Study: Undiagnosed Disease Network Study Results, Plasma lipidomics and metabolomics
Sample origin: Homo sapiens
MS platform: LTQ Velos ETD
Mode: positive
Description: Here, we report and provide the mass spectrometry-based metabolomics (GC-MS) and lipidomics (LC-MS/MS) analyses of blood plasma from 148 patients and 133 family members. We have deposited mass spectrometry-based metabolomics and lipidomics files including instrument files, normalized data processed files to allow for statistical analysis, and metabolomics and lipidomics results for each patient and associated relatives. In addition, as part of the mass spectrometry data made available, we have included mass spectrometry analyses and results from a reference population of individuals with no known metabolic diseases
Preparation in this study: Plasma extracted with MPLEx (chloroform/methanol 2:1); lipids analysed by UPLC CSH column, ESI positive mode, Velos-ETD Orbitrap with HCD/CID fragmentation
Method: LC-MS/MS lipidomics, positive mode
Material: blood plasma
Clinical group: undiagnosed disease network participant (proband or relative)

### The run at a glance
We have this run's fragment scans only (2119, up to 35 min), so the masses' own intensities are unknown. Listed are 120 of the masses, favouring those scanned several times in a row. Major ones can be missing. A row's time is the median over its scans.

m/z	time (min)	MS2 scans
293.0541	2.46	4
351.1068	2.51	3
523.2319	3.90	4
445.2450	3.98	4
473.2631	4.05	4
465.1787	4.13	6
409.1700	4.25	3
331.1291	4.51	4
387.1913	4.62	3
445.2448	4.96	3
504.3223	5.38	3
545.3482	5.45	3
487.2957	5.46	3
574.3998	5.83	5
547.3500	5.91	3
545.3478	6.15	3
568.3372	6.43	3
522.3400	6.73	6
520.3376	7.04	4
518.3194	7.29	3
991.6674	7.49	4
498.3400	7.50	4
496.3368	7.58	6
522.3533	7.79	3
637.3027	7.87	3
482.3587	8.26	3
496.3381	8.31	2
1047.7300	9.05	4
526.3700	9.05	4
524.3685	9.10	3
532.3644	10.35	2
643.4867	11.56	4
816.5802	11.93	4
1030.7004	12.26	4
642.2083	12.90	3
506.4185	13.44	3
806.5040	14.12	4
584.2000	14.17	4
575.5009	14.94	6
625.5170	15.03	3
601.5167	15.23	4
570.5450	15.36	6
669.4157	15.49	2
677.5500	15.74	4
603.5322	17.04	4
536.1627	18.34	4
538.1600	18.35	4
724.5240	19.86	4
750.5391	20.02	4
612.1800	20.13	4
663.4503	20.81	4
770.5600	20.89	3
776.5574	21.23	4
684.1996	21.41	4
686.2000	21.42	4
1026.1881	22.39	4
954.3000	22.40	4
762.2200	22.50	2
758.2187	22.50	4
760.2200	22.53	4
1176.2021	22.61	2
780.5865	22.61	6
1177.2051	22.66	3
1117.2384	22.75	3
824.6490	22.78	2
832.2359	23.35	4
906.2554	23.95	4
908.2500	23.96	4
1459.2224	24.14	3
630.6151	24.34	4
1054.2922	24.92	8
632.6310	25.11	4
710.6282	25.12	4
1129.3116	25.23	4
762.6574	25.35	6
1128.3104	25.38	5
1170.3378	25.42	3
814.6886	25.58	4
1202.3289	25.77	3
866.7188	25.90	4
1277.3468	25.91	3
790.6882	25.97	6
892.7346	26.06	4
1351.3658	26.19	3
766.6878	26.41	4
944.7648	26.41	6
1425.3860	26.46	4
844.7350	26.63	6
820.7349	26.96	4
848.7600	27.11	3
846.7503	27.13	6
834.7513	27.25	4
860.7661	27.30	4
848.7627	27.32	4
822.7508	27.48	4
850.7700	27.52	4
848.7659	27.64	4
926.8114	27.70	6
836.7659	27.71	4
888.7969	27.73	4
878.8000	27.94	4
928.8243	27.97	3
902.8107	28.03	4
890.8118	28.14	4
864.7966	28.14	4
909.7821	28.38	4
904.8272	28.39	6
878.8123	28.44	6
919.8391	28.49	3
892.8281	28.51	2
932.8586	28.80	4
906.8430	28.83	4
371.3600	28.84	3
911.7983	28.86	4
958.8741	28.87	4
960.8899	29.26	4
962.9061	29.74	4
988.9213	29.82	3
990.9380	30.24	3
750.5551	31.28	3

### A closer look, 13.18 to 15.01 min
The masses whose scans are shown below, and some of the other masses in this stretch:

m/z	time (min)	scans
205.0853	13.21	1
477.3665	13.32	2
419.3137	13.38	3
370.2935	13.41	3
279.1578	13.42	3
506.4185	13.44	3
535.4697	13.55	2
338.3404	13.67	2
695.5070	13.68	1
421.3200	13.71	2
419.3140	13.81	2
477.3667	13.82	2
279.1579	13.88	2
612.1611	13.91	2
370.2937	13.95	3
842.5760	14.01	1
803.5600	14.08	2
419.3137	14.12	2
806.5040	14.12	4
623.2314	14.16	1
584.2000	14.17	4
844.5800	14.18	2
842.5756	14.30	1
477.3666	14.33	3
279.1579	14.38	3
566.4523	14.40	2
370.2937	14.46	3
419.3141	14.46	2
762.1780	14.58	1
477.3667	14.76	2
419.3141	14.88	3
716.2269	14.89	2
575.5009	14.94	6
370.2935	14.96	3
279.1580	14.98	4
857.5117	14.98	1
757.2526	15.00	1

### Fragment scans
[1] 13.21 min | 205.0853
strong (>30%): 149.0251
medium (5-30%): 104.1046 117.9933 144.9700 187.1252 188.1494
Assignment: Best ion formula, uncertain: C12H13O3+. This scan alone may not settle the call. Some main peaks are unassigned, so the spectrum may be mixed.

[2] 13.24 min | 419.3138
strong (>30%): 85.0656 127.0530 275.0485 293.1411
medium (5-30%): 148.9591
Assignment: The ion is C26H43O4+. This scan alone may not settle the call. Some main peaks are unassigned, so the spectrum may be mixed.

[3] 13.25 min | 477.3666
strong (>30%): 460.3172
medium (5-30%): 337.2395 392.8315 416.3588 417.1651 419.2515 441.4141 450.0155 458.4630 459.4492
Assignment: Best ion formula, uncertain: C28H49N2O4+. This scan alone may not settle the call. Some main peaks are unassigned, so the spectrum may be mixed.

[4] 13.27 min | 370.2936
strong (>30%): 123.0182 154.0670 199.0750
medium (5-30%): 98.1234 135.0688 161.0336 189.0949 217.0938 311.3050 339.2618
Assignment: Best ion formula, uncertain: C21H40NO4+. This scan alone may not settle the call.

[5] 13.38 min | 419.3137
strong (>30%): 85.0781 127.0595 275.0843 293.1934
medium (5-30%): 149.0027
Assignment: The ion is C26H43O4+. This scan alone may not settle the call. Some main peaks are unassigned, so the spectrum may be mixed.

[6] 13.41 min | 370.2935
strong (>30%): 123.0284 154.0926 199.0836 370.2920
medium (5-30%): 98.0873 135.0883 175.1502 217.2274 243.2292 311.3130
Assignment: Best ion formula, uncertain: C21H40NO4+. This scan alone may not settle the call. Some main peaks are unassigned, so the spectrum may be mixed.

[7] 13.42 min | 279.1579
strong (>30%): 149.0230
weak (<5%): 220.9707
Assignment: C16H23O4+; most likely C16H22O4 as [M+H]+. No structure assigned.
Annotated peaks: 149.0230 = C8H5O3+

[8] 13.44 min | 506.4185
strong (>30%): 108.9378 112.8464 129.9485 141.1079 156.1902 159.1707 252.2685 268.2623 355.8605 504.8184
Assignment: Best ion formula, uncertain: C31H56NO4+.

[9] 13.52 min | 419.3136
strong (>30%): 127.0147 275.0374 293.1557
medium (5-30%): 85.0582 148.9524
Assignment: The ion is C26H43O4+. This scan alone may not settle the call. Some main peaks are unassigned, so the spectrum may be mixed.

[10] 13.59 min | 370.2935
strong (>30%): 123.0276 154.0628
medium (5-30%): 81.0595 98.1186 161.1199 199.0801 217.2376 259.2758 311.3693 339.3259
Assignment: Best ion formula, uncertain: C21H40NO4+. This scan alone may not settle the call. Some main peaks are unassigned, so the spectrum may be mixed.

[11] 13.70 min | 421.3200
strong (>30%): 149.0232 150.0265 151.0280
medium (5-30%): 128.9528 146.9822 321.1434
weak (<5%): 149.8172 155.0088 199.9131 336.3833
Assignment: Best ion formula, uncertain: C26H43O4+. The selected precursor is its M+2 isotope peak.

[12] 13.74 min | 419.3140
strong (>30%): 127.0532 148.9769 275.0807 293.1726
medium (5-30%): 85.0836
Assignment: The ion is C26H43O4+. This scan alone may not settle the call. Some main peaks are unassigned, so the spectrum may be mixed.

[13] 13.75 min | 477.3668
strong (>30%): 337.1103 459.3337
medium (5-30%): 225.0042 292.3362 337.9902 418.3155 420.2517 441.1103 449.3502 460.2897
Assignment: Best ion formula, uncertain: C28H49N2O4+. This scan alone may not settle the call.

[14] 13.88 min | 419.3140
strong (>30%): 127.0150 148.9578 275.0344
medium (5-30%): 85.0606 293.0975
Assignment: The ion is C26H43O4+. This scan alone may not settle the call. Some main peaks are unassigned, so the spectrum may be mixed.

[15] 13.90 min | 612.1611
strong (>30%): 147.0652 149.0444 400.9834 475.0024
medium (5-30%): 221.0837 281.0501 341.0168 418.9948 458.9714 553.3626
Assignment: Likely siloxane background ion.

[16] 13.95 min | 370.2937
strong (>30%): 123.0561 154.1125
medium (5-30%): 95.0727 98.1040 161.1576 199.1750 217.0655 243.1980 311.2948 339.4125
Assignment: Best ion formula, uncertain: C21H40NO4+. This scan alone may not settle the call. Some main peaks are unassigned, so the spectrum may be mixed.

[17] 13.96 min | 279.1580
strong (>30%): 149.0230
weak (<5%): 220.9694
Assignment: C16H23O4+; most likely C16H22O4 as [M+H]+. No structure assigned. Likely class: Benzene and substituted derivatives.
Annotated peaks: 149.0230 = C8H5O3+

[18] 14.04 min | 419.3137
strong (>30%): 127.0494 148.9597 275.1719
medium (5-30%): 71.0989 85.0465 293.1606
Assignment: The ion is C26H43O4+. This scan alone may not settle the call. Some main peaks are unassigned, so the spectrum may be mixed.

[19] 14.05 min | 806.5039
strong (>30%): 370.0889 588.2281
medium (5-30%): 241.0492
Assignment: Best ion formula, uncertain: C48H69N3NaO6+. This scan alone may not settle the call.

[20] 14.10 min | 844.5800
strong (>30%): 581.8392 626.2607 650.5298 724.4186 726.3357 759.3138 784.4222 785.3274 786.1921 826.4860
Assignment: Best ion formula, uncertain: C49H83NO8P+. Some main peaks are unassigned, so the spectrum may be mixed.

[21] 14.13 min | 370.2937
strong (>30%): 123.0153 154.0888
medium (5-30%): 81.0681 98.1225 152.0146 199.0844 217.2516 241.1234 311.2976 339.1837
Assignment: Best ion formula, uncertain: C21H40NO4+. Some main peaks are unassigned, so the spectrum may be mixed.

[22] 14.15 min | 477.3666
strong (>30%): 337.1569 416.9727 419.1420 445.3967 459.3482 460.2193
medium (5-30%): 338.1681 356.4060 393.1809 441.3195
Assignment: Best ion formula, uncertain: C28H49N2O4+. This scan alone may not settle the call. Some main peaks are unassigned, so the spectrum may be mixed.

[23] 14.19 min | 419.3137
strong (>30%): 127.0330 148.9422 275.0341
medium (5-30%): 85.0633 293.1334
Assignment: The ion is C26H43O4+. This scan alone may not settle the call. Some main peaks are unassigned, so the spectrum may be mixed.

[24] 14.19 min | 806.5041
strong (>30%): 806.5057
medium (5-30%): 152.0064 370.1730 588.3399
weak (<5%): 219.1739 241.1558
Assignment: [M+Na]+ of C48H69N3O6; a weak lead is CC(C)Cc1cc(Cn2c(=O)n(Cc3cc(CC(C)C)c(O)c(C(C)(C)C)c3)c(=O)n(Cc3cc(CC(C)C)c(O)c(C(C)(C)C)c3)c2=O)cc(C(C)(C)C)c1O or something close to it.
Annotated peaks: 806.5057 = C48H69N3NaO6+ (precursor); 370.1730 = C18H25N3NaO4+; 241.1558 = C15H22NaO+; 219.1739 = C15H23O+; 152.0064 = C3H3N3NaO3+

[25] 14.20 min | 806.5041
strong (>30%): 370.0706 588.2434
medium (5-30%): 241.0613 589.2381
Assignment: Best ion formula, uncertain: C48H69N3NaO6+. This scan alone may not settle the call.

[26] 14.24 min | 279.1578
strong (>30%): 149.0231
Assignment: C16H23O4+; most likely C16H22O4 as [M+H]+. No structure assigned.
Annotated peaks: 149.0231 = C8H5O3+
Ranked candidates for C16H22O4 [M+H]+: Diisobutyl phthalate, CC(C)COC(=O)c1ccccc1C(=O)OCC(C)C: 0.09; Dibutyl phthalate, CCCCOC(=O)c1ccccc1C(=O)OCCCC: 0.08; Octyl hydrogen phthalate, CCCCCCCCOC(=O)c1ccccc1C(=O)O: 0.08; not listed: 0.75

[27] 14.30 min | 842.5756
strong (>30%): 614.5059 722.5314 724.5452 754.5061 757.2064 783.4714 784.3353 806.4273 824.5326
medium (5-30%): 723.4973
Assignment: Best ion formula, uncertain: C50H76N5O6+. This ion alone may not settle the call.

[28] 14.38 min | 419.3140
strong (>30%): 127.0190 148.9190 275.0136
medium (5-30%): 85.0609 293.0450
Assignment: The ion is C26H43O4+. This scan alone may not settle the call. Some main peaks are unassigned, so the spectrum may be mixed.

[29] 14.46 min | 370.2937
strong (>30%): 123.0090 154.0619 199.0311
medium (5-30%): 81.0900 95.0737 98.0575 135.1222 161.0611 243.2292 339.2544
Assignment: Best ion formula, uncertain: C21H40NO4+. This scan alone may not settle the call.

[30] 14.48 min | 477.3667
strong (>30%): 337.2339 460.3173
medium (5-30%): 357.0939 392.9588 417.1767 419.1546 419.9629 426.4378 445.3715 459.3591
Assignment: Best ion formula, uncertain: C28H49N2O4+. This scan alone may not settle the call. Some main peaks are unassigned, so the spectrum may be mixed.

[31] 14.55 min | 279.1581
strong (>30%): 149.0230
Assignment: C16H23O4+; most likely C16H22O4 as [M+H]+. No structure assigned. Likely class: Benzene and substituted derivatives.
Annotated peaks: 149.0230 = C8H5O3+
Ranked candidates for C16H22O4 [M+H]+: Dibutyl phthalate, CCCCOC(=O)c1ccccc1C(=O)OCCCC: 0.27; Diisobutyl phthalate, CC(C)COC(=O)c1ccccc1C(=O)OCC(C)C: 0.06; Octyl hydrogen phthalate, CCCCCCCCOC(=O)c1ccccc1C(=O)O: 0.06; not listed: 0.61

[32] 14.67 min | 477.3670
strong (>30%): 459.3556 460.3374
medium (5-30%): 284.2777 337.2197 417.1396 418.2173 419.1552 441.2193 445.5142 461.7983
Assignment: Best ion formula, uncertain: C28H49N2O4+.

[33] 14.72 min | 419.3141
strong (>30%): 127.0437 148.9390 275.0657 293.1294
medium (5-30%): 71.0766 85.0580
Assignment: Best ion formula, uncertain: C26H43O4+. This scan alone may not settle the call. Some main peaks are unassigned, so the spectrum may be mixed.

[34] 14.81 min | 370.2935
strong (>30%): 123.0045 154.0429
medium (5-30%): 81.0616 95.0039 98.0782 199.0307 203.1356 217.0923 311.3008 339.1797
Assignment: Best ion formula, uncertain: C21H40NO4+. Some main peaks are unassigned, so the spectrum may be mixed.

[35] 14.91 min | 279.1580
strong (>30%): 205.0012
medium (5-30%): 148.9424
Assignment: The ion is C16H23O4+. This scan alone may not settle the call. Some main peaks are unassigned, so the spectrum may be mixed.

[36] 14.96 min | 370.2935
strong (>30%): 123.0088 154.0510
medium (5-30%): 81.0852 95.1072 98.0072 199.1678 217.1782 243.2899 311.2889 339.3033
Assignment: Best ion formula, uncertain: C21H40NO4+.

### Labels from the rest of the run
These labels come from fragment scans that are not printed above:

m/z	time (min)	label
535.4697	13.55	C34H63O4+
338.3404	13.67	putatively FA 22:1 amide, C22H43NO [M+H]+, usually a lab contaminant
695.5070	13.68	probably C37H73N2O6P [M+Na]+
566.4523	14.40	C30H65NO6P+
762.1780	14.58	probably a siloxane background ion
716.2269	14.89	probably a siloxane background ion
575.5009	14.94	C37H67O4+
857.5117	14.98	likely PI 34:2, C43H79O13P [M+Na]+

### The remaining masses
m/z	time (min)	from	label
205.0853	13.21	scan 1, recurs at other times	tentatively C12H13O3+ (the spectrum may be mixed) (perhaps background, or a peak's tail)
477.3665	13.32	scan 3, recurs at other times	tentatively C28H49N2O4+ (the spectrum may be mixed) (perhaps background, or a peak's tail)
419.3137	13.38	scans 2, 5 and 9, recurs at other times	probably C26H43O4+ (the spectrum may be mixed) (perhaps background, or a peak's tail)
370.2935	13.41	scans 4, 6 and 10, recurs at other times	tentatively C21H40NO4+ (perhaps background, or a peak's tail)
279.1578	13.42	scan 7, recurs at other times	probably C16H22O4 [M+H]+ (perhaps background, or a peak's tail)
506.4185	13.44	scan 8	tentatively C31H56NO4+
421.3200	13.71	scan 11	perhaps an isotope peak of C26H43O4+
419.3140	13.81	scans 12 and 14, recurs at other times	probably C26H43O4+ (the spectrum may be mixed) (perhaps background, or a peak's tail)
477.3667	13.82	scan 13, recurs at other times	tentatively C28H49N2O4+ (perhaps background, or a peak's tail)
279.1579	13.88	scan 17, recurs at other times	probably C16H22O4 [M+H]+ (perhaps background, or a peak's tail)
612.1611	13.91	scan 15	probably a siloxane background ion
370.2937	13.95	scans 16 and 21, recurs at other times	tentatively C21H40NO4+ (the spectrum may be mixed) (perhaps background, or a peak's tail)
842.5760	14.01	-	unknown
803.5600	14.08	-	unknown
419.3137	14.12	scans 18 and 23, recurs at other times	probably C26H43O4+ (the spectrum may be mixed) (perhaps background, or a peak's tail)
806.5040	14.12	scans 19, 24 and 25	tentatively CC(C)Cc1cc(Cn2c(=O)n(Cc3cc(CC(C)C)c(O)c(C(C)(C)C)c3)c(=O)n(Cc3cc(CC(C)C)c(O)c(C(C)(C)C)c3)c2=O)cc(C(C)(C)C)c1O or an isomer, C48H69N3O6 [M+Na]+, usually a lab contaminant
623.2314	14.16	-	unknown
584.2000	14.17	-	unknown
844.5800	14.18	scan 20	tentatively C49H83NO8P+ (the spectrum may be mixed)
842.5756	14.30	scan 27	tentatively C50H76N5O6+
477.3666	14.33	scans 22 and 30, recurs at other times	tentatively C28H49N2O4+ (the spectrum may be mixed) (perhaps background, or a peak's tail)
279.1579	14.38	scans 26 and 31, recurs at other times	probably C16H22O4 [M+H]+ (perhaps background, or a peak's tail)
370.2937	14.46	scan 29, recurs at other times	tentatively C21H40NO4+ (perhaps background, or a peak's tail)
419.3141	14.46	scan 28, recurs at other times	probably C26H43O4+ (the spectrum may be mixed) (perhaps background, or a peak's tail)
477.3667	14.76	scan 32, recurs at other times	tentatively C28H49N2O4+ (perhaps background, or a peak's tail)
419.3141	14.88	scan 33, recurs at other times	tentatively C26H43O4+ (the spectrum may be mixed) (perhaps background, or a peak's tail)
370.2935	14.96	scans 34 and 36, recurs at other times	tentatively C21H40NO4+ (the spectrum may be mixed) (perhaps background, or a peak's tail)
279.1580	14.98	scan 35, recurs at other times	probably C16H23O4+ (the spectrum may be mixed) (perhaps background, or a peak's tail)
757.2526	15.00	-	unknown